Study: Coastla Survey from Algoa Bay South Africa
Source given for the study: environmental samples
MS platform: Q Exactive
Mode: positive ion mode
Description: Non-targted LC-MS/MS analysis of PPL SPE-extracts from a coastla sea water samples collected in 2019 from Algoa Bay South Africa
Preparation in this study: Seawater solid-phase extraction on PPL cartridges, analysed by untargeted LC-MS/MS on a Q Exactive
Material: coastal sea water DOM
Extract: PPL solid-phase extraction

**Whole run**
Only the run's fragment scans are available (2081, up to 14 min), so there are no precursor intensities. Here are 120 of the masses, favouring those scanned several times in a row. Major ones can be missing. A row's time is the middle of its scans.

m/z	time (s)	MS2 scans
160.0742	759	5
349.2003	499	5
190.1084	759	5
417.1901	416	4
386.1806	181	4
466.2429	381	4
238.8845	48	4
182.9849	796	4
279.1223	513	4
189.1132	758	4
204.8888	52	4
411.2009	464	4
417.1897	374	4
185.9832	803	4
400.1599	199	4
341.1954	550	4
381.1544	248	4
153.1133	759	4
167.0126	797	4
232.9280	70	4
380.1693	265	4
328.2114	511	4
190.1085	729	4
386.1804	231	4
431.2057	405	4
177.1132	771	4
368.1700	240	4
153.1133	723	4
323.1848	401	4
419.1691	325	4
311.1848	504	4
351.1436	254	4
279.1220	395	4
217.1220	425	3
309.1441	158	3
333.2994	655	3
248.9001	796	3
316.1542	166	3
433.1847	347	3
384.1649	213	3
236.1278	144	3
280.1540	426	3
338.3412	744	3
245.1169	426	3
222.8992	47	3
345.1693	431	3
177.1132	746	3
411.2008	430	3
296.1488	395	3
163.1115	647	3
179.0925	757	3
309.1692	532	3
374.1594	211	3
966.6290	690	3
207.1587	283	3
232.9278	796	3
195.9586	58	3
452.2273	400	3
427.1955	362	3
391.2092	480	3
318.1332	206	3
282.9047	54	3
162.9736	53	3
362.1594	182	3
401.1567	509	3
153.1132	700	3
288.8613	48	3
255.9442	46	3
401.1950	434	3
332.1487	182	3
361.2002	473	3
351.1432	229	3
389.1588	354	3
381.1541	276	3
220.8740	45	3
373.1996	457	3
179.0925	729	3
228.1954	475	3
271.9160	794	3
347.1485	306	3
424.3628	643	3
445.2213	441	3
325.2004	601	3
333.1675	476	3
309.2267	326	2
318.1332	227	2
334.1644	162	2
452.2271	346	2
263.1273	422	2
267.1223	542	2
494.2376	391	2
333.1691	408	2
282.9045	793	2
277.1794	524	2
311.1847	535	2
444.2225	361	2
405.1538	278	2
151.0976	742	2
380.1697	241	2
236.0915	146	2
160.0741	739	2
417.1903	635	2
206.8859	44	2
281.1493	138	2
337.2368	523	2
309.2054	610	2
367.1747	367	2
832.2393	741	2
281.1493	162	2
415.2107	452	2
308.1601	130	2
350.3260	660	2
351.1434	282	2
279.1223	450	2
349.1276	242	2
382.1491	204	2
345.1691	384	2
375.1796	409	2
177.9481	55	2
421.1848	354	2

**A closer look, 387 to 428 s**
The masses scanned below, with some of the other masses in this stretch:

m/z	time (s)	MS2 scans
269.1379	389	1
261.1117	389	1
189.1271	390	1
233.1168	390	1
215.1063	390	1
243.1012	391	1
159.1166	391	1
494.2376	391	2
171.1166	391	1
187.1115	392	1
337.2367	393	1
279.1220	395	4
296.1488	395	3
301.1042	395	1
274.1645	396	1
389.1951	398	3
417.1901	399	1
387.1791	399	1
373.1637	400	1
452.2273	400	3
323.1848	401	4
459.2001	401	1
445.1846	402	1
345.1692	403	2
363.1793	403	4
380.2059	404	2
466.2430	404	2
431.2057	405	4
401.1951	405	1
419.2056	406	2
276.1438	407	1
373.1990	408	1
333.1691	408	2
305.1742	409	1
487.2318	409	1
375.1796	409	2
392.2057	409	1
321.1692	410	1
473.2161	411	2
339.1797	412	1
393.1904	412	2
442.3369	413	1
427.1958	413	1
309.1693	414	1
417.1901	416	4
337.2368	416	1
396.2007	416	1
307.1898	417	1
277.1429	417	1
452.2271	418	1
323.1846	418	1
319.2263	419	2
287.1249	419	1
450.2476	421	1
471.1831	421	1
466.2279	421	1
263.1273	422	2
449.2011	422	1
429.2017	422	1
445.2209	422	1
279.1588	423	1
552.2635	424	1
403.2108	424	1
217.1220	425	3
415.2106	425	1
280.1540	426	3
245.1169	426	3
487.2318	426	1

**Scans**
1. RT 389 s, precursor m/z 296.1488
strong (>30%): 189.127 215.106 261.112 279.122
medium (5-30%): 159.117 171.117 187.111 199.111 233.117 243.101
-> C15H22NO5+; most likely C15H18O5 as [M+NH4]+. No structure assigned.
Fragment ions: 243.101 = C15H15O3+ loss of 2 H2O + NH3 | 233.117 = C14H17O3+ loss of CH5NO2 | 215.106 = C14H15O2+ | 189.127 = C13H17O+ loss of C2H5NO4 | 187.111 = C13H15O+ loss of C2H7NO4 | 171.117 = C13H15+ loss of C2H7NO5 | 159.117 = C12H15+ loss of C3H7NO5

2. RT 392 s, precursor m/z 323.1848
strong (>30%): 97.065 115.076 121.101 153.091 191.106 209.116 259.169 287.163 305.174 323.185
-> C18H27O5+; most likely C18H26O5 as [M+H]+. No structure assigned.
Structure candidates for C18H26O5 [M+H]+, most likely first: C=CCCC1C(=O)OC2OC3(C)CCC4C(C)CCC1C24OO3 (25%) | C=C1COC2OC3OC4(C)CCC5C(C)CCC(C12C)C35OO4 (11%) | C=CCC1(C)C(=O)OC2OC3(C)CCC4C(C)CCC1C24OO3 (4%) | something else (60%)
Fragment ions: 323.185 = precursor | 259.169 = C17H23O2+ loss of CH2O2 + H2O | 191.106 = C12H15O2+ loss of C6H12O3 | 153.091 = C9H13O2+ loss of C9H14O3 | 121.101 = C9H13+ | 115.076 = C6H11O2+ | 97.065 = C6H9O+

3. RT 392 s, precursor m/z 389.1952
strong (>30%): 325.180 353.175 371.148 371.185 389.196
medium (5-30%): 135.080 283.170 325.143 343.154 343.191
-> C22H29O6+; most likely C22H28O6 as [M+H]+. No structure assigned.
Structure candidates for C22H28O6 [M+H]+, most likely first: Quassin, COC1=CC(C)C2CC3OC(=O)CC4C(C)=C(OC)C(=O)C(C2(C)C1=O)C34C (14%) | COC1=CC(C)C2CC3OC(=O)C=C4C(C)C5OCOC5C(C43C)C2(C)C1=O (8%) | COC1=CC(C)C2CC3OC(=O)CC4C(C)=C(CO)C(=O)C(C2(C)C1=O)C34C (5%) | CC1C(=O)C=C2CCC3C(C(=O)CC4(C)C3CCC4(O)C(=O)CO)C2(C)C1=O (3%) | something else (70%)
Fragment ions: 389.196 = precursor | 371.185 = C22H27O5+ loss of H2O | 353.175 = C22H25O4+ loss of 2 H2O | 343.191 = C21H27O4+ loss of CH2O2 | 343.154 = C20H23O5+ loss of C2H6O | 325.180 = C21H25O3+ loss of CH2O2 + H2O | 325.143 = C20H21O4+ | 283.170 = C19H23O2+ loss of C3H6O4

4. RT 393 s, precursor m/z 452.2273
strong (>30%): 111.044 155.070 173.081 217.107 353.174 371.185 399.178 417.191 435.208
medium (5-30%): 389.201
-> C23H34NO8+; most likely C23H30O8 as [M+NH4]+. No structure assigned.
Fragment ions: 417.191 = C23H29O7+ loss of H2O + NH3 | 217.107 = C10H17O5+ | 173.081 = C8H13O4+ | 155.070 = C8H11O3+ | 111.044 = C6H7O2+

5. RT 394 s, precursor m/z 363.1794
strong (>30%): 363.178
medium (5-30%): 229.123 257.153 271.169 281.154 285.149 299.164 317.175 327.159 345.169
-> Neutral losses: H2O to 345.169, 2 H2O to 327.159, CH2O2 to 317.175, CH2O2 + H2O to 299.164.

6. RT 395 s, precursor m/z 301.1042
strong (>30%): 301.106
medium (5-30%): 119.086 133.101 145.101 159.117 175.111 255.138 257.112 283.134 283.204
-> Elutes with scan 1, and together they fit one molecule, C15H18O5, as [M+NH4]+ there and [M+Na]+ here. That would make the ion C15H18NaO5+.
Fragment ions: 301.106 = precursor | 175.111 = C12H15O+ loss of C3H3NaO4 | 159.117 = C12H15+ loss of C3H3NaO5 | 145.101 = C11H13+ loss of C4H5NaO5 | 133.101 = C10H13+ loss of C5H5NaO5 | 119.086 = C9H11+ loss of C6H7NaO5

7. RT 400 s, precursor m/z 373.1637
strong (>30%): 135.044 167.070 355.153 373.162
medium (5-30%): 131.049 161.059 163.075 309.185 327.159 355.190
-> Neutral losses: H2O to 355.153, CH2O2 to 327.159.

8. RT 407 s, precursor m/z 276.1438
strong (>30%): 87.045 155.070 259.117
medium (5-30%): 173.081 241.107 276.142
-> The ion is C12H22NO6+.
Fragment ions: 276.142 = precursor | 259.117 = C12H19O6+ loss of NH3 | 241.107 = C12H17O5+ loss of H2O + NH3 | 173.081 = C8H13O4+ loss of C4H9NO2 | 155.070 = C8H11O3+ loss of C4H11NO3 | 87.045 = C4H7O2+ loss of C8H15NO4

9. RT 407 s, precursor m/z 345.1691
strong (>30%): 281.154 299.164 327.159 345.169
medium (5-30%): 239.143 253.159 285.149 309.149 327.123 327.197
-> The ion is C20H25O5+.
Fragment ions: 345.169 = precursor | 327.159 = C20H23O4+ loss of H2O | 309.149 = C20H21O3+ loss of 2 H2O | 299.164 = C19H23O3+ loss of CH2O2 | 285.149 = C18H21O3+ loss of C2H4O2 | 281.154 = C19H21O2+ loss of CH2O2 + H2O | 253.159 = C18H21O+ loss of C2H4O4

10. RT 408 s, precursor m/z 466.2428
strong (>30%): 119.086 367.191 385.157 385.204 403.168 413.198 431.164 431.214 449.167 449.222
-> Low-mass fragments fit 119.086 C9H11+.

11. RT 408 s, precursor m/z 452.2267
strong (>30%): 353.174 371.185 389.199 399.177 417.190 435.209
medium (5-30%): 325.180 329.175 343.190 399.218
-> C23H34NO8+; most likely C23H30O8 as [M+NH4]+. No structure assigned.
Fragment ions: 371.185 = C22H27O5+ | 343.190 = C21H27O4+ loss of C2H7NO4 | 329.175 = C20H25O4+ loss of C3H9NO4 | 325.180 = C21H25O3+

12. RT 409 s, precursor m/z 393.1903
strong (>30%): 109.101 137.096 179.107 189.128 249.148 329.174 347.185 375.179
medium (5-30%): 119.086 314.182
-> C21H29O7+; most likely C21H28O7 as [M+H]+. No structure assigned.
Fragment ions: 347.185 = C20H27O5+ loss of CH2O2 | 189.128 = C13H17O+ | 179.107 = C11H15O2+ | 137.096 = C9H13O+ | 119.086 = C9H11+ | 109.101 = C8H13+

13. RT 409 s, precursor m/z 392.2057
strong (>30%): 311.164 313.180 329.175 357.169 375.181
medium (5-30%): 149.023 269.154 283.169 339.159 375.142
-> Neutral losses: NH3 to 375.181, H2O + NH3 to 357.169. Low-mass fragments fit 149.023 C8H5O3+.

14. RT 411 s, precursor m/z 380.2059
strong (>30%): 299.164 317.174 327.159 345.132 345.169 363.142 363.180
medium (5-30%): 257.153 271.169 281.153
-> C20H30NO6+; most likely C20H26O6 as [M+NH4]+. No structure assigned.
Fragment ions: 363.180 = C20H27O6+ loss of NH3 | 345.169 = C20H25O5+ loss of H2O + NH3 | 327.159 = C20H23O4+ loss of 2 H2O + NH3 | 317.174 = C19H25O4+ loss of CH5NO2 | 281.153 = C19H21O2+ | 271.169 = C18H23O2+ loss of C2H7NO4 | 257.153 = C17H21O2+ loss of C3H9NO4

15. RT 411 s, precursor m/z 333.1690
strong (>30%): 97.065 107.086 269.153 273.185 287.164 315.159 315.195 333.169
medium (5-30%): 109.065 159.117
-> The ion is C19H25O5+.
Fragment ions: 333.169 = precursor | 287.164 = C18H23O3+ loss of CH2O2 | 269.153 = C18H21O2+ loss of CH2O2 + H2O | 159.117 = C12H15+ loss of C7H10O5 | 109.065 = C7H9O+ | 107.086 = C8H11+ | 97.065 = C6H9O+

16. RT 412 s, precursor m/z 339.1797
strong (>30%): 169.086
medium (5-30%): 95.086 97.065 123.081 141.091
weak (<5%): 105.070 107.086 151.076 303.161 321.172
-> C18H27O6+; most likely C18H26O6 as [M+H]+. No structure assigned.
Fragment ions: 169.086 = C9H13O3+ loss of C9H14O3 | 141.091 = C8H13O2+ loss of C10H14O4 | 123.081 = C8H11O+ | 107.086 = C8H11+ | 105.070 = C8H9+ | 97.065 = C6H9O+ | 95.086 = C7H11+

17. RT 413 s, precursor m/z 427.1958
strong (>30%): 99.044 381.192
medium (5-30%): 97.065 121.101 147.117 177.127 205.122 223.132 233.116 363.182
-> Best ion formula, uncertain: C21H31O9+.
Fragment ions: 381.192 = C20H29O7+ loss of CH2O2 | 363.182 = C20H27O6+ loss of CH2O2 + H2O | 205.122 = C13H17O2+ | 177.127 = C12H17O+ | 147.117 = C11H15+ | 121.101 = C9H13+ | 99.044 = C5H7O2+ | 97.065 = C6H9O+

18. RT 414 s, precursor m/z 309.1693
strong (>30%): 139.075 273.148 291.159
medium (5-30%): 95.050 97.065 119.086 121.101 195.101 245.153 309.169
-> The ion is C17H25O5+.
Fragment ions: 309.169 = precursor | 291.159 = C17H23O4+ loss of H2O | 245.153 = C16H21O2+ loss of CH2O2 + H2O | 195.101 = C11H15O3+ loss of C6H10O2 | 139.075 = C8H11O2+ loss of C9H14O3 | 121.101 = C9H13+ loss of C8H12O5 | 119.086 = C9H11+ loss of C8H14O5 | 97.065 = C6H9O+ | 95.050 = C6H7O+

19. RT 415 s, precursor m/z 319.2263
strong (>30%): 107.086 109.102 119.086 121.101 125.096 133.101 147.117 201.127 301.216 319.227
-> The ion is C20H31O3+.
Fragment ions: 319.227 = precursor | 301.216 = C20H29O2+ loss of H2O | 201.127 = C14H17O+ loss of C6H14O2 | 147.117 = C11H15+ loss of C9H16O3 | 133.101 = C10H13+ loss of C10H18O3 | 125.096 = C8H13O+ loss of C12H18O2 | 121.101 = C9H13+ loss of C11H18O3 | 119.086 = C9H11+ | 109.102 = C8H13+ | 107.086 = C8H11+

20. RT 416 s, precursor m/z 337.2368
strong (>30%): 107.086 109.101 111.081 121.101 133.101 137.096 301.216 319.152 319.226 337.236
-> Neutral losses: H2O to 319.226, 2 H2O to 301.216. Low-mass fragments fit 137.096 C9H13O+, 133.101 C10H13+, 121.101 C9H13+, 111.081 C7H11O+, 109.101 C8H13+, 107.086 C8H11+.

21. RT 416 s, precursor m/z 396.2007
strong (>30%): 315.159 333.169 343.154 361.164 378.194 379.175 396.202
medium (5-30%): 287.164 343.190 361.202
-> C20H30NO7+; most likely C20H26O7 as [M+NH4]+. No structure assigned.
Fragment ions: 396.202 = precursor | 379.175 = C20H27O7+ loss of NH3 | 315.159 = C19H23O4+ | 287.164 = C18H23O3+ loss of C2H7NO4

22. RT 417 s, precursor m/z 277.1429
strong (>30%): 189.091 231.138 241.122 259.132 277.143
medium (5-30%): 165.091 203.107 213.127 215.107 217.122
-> C16H21O4+; most likely C16H20O4 as [M+H]+. No structure assigned.
Structure candidates, most likely first: CC1=C(C)C(=O)C(CCC2(C)CCC(=O)O2)=C(C)C1=O as [M+H]+ (21%) | CC(=CCC1=C(C)C(=O)C(C)=C(C)C1=O)CCC(=O)O as [M+H]+ (16%) | Tocopheronic acid, CC1=C(C)C(=O)C(CCC(C)(O)CCC(=O)O)=C(C)C1=O as [M+H-H2O]+ (7%) | something else (56%)
Fragment ions: 277.143 = precursor | 259.132 = C16H19O3+ loss of H2O | 241.122 = C16H17O2+ loss of 2 H2O | 231.138 = C15H19O2+ loss of CH2O2 | 217.122 = C14H17O2+ loss of C2H4O2 | 215.107 = C14H15O2+ loss of C2H6O2 | 213.127 = C15H17O+ loss of CH2O2 + H2O | 203.107 = C13H15O2+ loss of C3H6O2 | 189.091 = C12H13O2+ loss of C4H8O2 | 165.091 = C10H13O2+ loss of C6H8O2

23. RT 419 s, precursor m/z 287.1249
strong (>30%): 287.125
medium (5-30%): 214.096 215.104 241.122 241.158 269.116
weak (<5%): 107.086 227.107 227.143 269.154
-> C15H20NaO4+; most likely C15H20O4 as [M+Na]+. No structure assigned.
Structure candidates for C15H20O4 [M+Na]+, most likely first: Gamma-CEHC, Cc1c(O)cc2c(c1C)OC(C)(CCC(=O)O)CC2 (20%) | something else (80%)
Fragment ions: 287.125 = precursor | 269.116 = C15H18NaO3+ loss of H2O | 227.107 = C15H15O2+ | 215.104 = C12H16NaO2+ loss of C3H4O2 | 214.096 = C12H15NaO2+• | 107.086 = C8H11+ loss of C7H9NaO4

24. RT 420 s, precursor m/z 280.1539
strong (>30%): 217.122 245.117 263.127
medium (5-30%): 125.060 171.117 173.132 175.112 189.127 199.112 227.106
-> C15H22NO4+; most likely C15H18O4 as [M+NH4]+. No structure assigned. Likely class: Prenol lipids.
Fragment ions: 263.127 = C15H19O4+ loss of NH3 | 245.117 = C15H17O3+ loss of H2O + NH3 | 227.106 = C15H15O2+ loss of 2 H2O + NH3 | 217.122 = C14H17O2+ loss of CH5NO2 | 199.112 = C14H15O+ | 189.127 = C13H17O+ loss of C2H5NO3 | 175.112 = C12H15O+ loss of C3H7NO3 | 173.132 = C13H17+ loss of C2H5NO4 | 171.117 = C13H15+ loss of C2H7NO4 | 125.060 = C7H9O2+ loss of C8H13NO2

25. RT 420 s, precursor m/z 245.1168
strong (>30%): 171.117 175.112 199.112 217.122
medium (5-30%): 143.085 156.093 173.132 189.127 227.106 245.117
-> Appears at about the same time as scan 24, and the two masses fit one molecule, C15H18O4, as [M+NH4]+ there and [M+H-H2O]+ here. That would make the ion C15H17O3+.
Fragment ions: 245.117 = precursor | 227.106 = C15H15O2+ loss of H2O | 217.122 = C14H17O2+ loss of CO | 199.112 = C14H15O+ loss of CH2O2 | 189.127 = C13H17O+ loss of C2O2 | 175.112 = C12H15O+ loss of C3H2O2 | 173.132 = C13H17+ loss of C2O3 | 171.117 = C13H15+ loss of C2H2O3 | 156.093 = C12H12+• | 143.085 = C11H11+ loss of C4H6O3

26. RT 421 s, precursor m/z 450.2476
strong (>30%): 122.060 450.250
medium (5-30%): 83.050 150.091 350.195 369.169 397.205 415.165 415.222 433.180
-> Low-mass fragments fit 122.060 C7H8NO+, 83.050 C5H7O+.

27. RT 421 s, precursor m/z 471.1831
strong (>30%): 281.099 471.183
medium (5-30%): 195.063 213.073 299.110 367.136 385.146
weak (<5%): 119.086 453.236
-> [M+Na]+ of C20H32O11, probably CC(O)CC(=O)OC(C)CC(=O)OC(C)CC(=O)OC(C)CC(=O)OC(C)CC(=O)O. Likely class: Carboxylic acids and derivatives.
Structure candidates for C20H32O11 [M+Na]+, most likely first: CC(O)CC(=O)OC(C)CC(=O)OC(C)CC(=O)OC(C)CC(=O)OC(C)CC(=O)O (77%) | something else (23%)
Fragment ions: 471.183 = precursor | 367.136 = C16H24NaO8+ loss of C4H8O3 | 281.099 = C12H18NaO6+ loss of C8H14O5 | 213.073 = C8H14NaO5+ | 195.063 = C8H12NaO4+

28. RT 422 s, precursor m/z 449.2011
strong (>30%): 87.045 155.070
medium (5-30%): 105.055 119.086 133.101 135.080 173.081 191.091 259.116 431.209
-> Comes out with scan 27, and together they fit one molecule, C20H32O11, as [M+Na]+ there and [M+H]+ here. [M+H]+ of C20H32O11; a weak lead is CC(O)CC(=O)OC(C)CC(=O)OC(C)CC(=O)OC(C)CC(=O)OC(C)CC(=O)O or something close to it. Likely class: Carboxylic acids and derivatives.
Structure candidates for C20H32O11 [M+H]+, most likely first: CC(O)CC(=O)OC(C)CC(=O)OC(C)CC(=O)OC(C)CC(=O)OC(C)CC(=O)O (31%) | something else (69%)
Fragment ions: 191.091 = C8H15O5+ | 173.081 = C8H13O4+ | 155.070 = C8H11O3+ | 133.101 = C10H13+ | 119.086 = C9H11+ | 105.055 = C4H9O3+ | 87.045 = C4H7O2+

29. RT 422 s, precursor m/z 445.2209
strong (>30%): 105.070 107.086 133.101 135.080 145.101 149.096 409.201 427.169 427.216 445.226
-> Best ion formula, uncertain: C25H33O7+.
Fragment ions: 445.226 = precursor | 409.201 = C25H29O5+ loss of 2 H2O | 149.096 = C10H13O+ | 145.101 = C11H13+ | 133.101 = C10H13+ | 107.086 = C8H11+ | 105.070 = C8H9+

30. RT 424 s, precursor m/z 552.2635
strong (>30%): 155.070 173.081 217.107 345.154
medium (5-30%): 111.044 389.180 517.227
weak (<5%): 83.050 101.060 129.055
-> C24H42NO13+; most likely C24H38O13 as [M+NH4]+. No structure assigned.
Structure candidates for C24H38O13 [M+NH4]+, most likely first: O=C(O)CCCCC(=O)OCCOC(=O)CCCCC(=O)OCCOC(=O)CCCCC(=O)OCCO (in silico) (8%) | O=C(O)CCCCC(=O)OCCOCCOC(=O)CCCCC(=O)OCCOC(=O)CCCCC(=O)O (in silico) (3%) | something else (89%)
Fragment ions: 517.227 = C24H37O12+ loss of H2O + NH3 | 345.154 = C16H25O8+ | 217.107 = C10H17O5+ | 173.081 = C8H13O4+ | 155.070 = C8H11O3+ | 129.055 = C6H9O3+ | 111.044 = C6H7O2+ | 83.050 = C5H7O+

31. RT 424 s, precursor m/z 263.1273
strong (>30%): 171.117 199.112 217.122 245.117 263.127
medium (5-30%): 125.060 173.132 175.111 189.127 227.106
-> Comes out with scan 24, and the two masses fit one molecule, C15H18O4, as [M+NH4]+ there and [M+H]+ here. That would make the ion C15H19O4+.
Fragment ions: 263.127 = precursor | 245.117 = C15H17O3+ loss of H2O | 227.106 = C15H15O2+ loss of 2 H2O | 217.122 = C14H17O2+ loss of CH2O2 | 199.112 = C14H15O+ loss of CH2O2 + H2O | 189.127 = C13H17O+ loss of C2H2O3 | 175.111 = C12H15O+ loss of C3H4O3 | 173.132 = C13H17+ loss of C2H2O4 | 171.117 = C13H15+ loss of C2H4O4 | 125.060 = C7H9O2+ loss of C8H10O2

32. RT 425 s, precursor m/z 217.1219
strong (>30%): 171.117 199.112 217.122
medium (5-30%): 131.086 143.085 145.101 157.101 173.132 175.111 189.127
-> The ion is C14H17O2+.
Fragment ions: 217.122 = precursor | 199.112 = C14H15O+ loss of H2O | 189.127 = C13H17O+ loss of CO | 175.111 = C12H15O+ loss of C2H2O | 173.132 = C13H17+ loss of CO2 | 171.117 = C13H15+ loss of CH2O2 | 157.101 = C12H13+ loss of C2H4O2 | 145.101 = C11H13+ loss of C3H4O2 | 143.085 = C11H11+ loss of C3H6O2 | 131.086 = C10H11+ loss of C4H6O2

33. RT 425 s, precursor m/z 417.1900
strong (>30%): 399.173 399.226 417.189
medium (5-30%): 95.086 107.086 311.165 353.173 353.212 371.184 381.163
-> Low-mass fragments fit 107.086 C8H11+, 95.086 C7H11+.

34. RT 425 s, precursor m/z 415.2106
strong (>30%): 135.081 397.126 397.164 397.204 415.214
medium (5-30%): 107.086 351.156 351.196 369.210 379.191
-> The ion is C24H31O6+.
Fragment ions: 415.214 = precursor | 379.191 = C24H27O4+ loss of 2 H2O | 351.196 = C23H27O3+ loss of CH2O2 + H2O | 107.086 = C8H11+

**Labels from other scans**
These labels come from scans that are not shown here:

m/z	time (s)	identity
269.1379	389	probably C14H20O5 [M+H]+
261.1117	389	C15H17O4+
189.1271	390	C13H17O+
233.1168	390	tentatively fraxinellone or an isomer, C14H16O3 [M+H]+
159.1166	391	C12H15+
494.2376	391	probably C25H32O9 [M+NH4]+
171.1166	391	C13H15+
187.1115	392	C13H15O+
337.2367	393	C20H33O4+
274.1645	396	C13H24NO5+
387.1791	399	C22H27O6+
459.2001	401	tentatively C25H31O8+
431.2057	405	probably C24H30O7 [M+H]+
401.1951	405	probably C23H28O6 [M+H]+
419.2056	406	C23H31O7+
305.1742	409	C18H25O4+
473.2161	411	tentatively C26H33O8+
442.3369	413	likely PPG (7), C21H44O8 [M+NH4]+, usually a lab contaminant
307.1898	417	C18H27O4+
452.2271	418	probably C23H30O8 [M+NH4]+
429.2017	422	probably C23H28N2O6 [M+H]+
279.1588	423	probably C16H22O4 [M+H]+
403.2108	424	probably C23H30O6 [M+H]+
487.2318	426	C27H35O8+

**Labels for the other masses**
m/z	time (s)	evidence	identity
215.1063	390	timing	probably [M+H-H2O]+ of the molecule that gives 233.1168 (tentatively fraxinellone or an isomer)
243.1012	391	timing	probably [M+H-2H2O]+ of the molecule that gives 296.1488 (C15H18O5)
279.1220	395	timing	probably [M+H]+ of the molecule that gives 296.1488 (C15H18O5)
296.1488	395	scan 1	probably C15H18O5 [M+NH4]+
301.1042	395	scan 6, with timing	probably [M+Na]+ of the molecule that gives 296.1488 (C15H18O5)
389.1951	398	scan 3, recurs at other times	probably C22H28O6 [M+H]+ (perhaps background, or a peak's tail)
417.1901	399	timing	probably [M+H-H2O]+ of the molecule that gives 452.2273 (C23H30O8)
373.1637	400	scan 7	not assigned
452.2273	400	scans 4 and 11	probably C23H30O8 [M+NH4]+
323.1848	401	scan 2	probably C18H26O5 [M+H]+
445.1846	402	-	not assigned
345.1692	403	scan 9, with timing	probably [M+H-H2O]+ of the molecule that gives 380.2059 (C20H26O6)
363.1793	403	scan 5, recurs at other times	not assigned (perhaps background, or a peak's tail)
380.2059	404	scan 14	probably C20H26O6 [M+NH4]+
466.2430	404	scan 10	not assigned
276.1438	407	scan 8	C12H22NO6+
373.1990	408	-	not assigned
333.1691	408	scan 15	C19H25O5+
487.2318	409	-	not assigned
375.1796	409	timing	probably [M+H-H2O]+ of the molecule that gives 393.1904 (C21H28O7)
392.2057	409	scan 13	not assigned
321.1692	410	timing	probably [M+H-H2O]+ of the molecule that gives 339.1797 (C18H26O6)
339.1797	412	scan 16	probably C18H26O6 [M+H]+
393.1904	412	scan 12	probably C21H28O7 [M+H]+
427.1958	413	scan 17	tentatively C21H31O9+
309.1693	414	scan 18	C17H25O5+
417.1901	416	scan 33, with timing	probably [M+H-H2O]+ of the molecule that gives 452.2271 (C23H30O8)
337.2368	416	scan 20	not assigned
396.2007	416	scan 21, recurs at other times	probably C20H26O7 [M+NH4]+ (perhaps background, or a peak's tail)
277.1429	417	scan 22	probably C16H20O4 [M+H]+
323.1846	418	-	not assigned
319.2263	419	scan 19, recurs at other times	C20H31O3+ (perhaps background, or a peak's tail)
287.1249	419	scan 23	probably C15H20O4 [M+Na]+
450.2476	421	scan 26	not assigned
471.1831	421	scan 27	likely CC(O)CC(=O)OC(C)CC(=O)OC(C)CC(=O)OC(C)CC(=O)OC(C)CC(=O)O, C20H32O11 [M+Na]+
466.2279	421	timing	probably [M+NH4]+ of the molecule that gives 471.1831 (C20H32O11)
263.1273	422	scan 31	probably C15H18O4 [M+H]+
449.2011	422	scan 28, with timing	probably [M+H]+ of the molecule that gives 471.1831 (C20H32O11)
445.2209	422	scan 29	tentatively C25H33O7+
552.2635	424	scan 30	probably C24H38O13 [M+NH4]+
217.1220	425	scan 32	C14H17O2+
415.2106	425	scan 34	C24H31O6+
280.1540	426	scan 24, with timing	probably [M+NH4]+ of the molecule that gives 263.1273 (C15H18O4)
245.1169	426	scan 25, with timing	probably [M+H-H2O]+ of the molecule that gives 263.1273 (C15H18O4)

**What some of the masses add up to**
- At 390 s, 2 masses probably come from one molecule, tentatively fraxinellone or an isomer (C14H16O3): 233.1168 [M+H]+ and 215.1063 [M+H-H2O]+.
- At 395 s, 4 masses probably come from one molecule, C15H18O5: 296.1488 [M+NH4]+, 279.1220 [M+H]+, 301.1042 [M+Na]+ and 243.1012 [M+H-2H2O]+.
- At 400 s, 2 masses probably come from one molecule, C23H30O8: 452.2273 [M+NH4]+ and 417.1901 [M+H-H2O]+.
- At 404 s, 2 masses probably come from one molecule, C20H26O6: 380.2059 [M+NH4]+ and 345.1692 [M+H-H2O]+.
- At 412 s, 2 masses probably come from one molecule, C18H26O6: 339.1797 [M+H]+ and 321.1692 [M+H-H2O]+.
- At 412 s, 2 masses probably come from one molecule, C21H28O7: 393.1904 [M+H]+ and 375.1796 [M+H-H2O]+.
- At 418 s, 2 masses probably come from one molecule, C23H30O8: 452.2271 [M+NH4]+ and 417.1901 [M+H-H2O]+.
- At 421 s, 3 masses probably come from one molecule, likely CC(O)CC(=O)OC(C)CC(=O)OC(C)CC(=O)OC(C)CC(=O)OC(C)CC(=O)O (C20H32O11): 471.1831 [M+Na]+, 449.2011 [M+H]+ and 466.2279 [M+NH4]+.
- At 422 s, 3 masses probably come from one molecule, C15H18O4: 263.1273 [M+H]+, 280.1540 [M+NH4]+ and 245.1169 [M+H-H2O]+.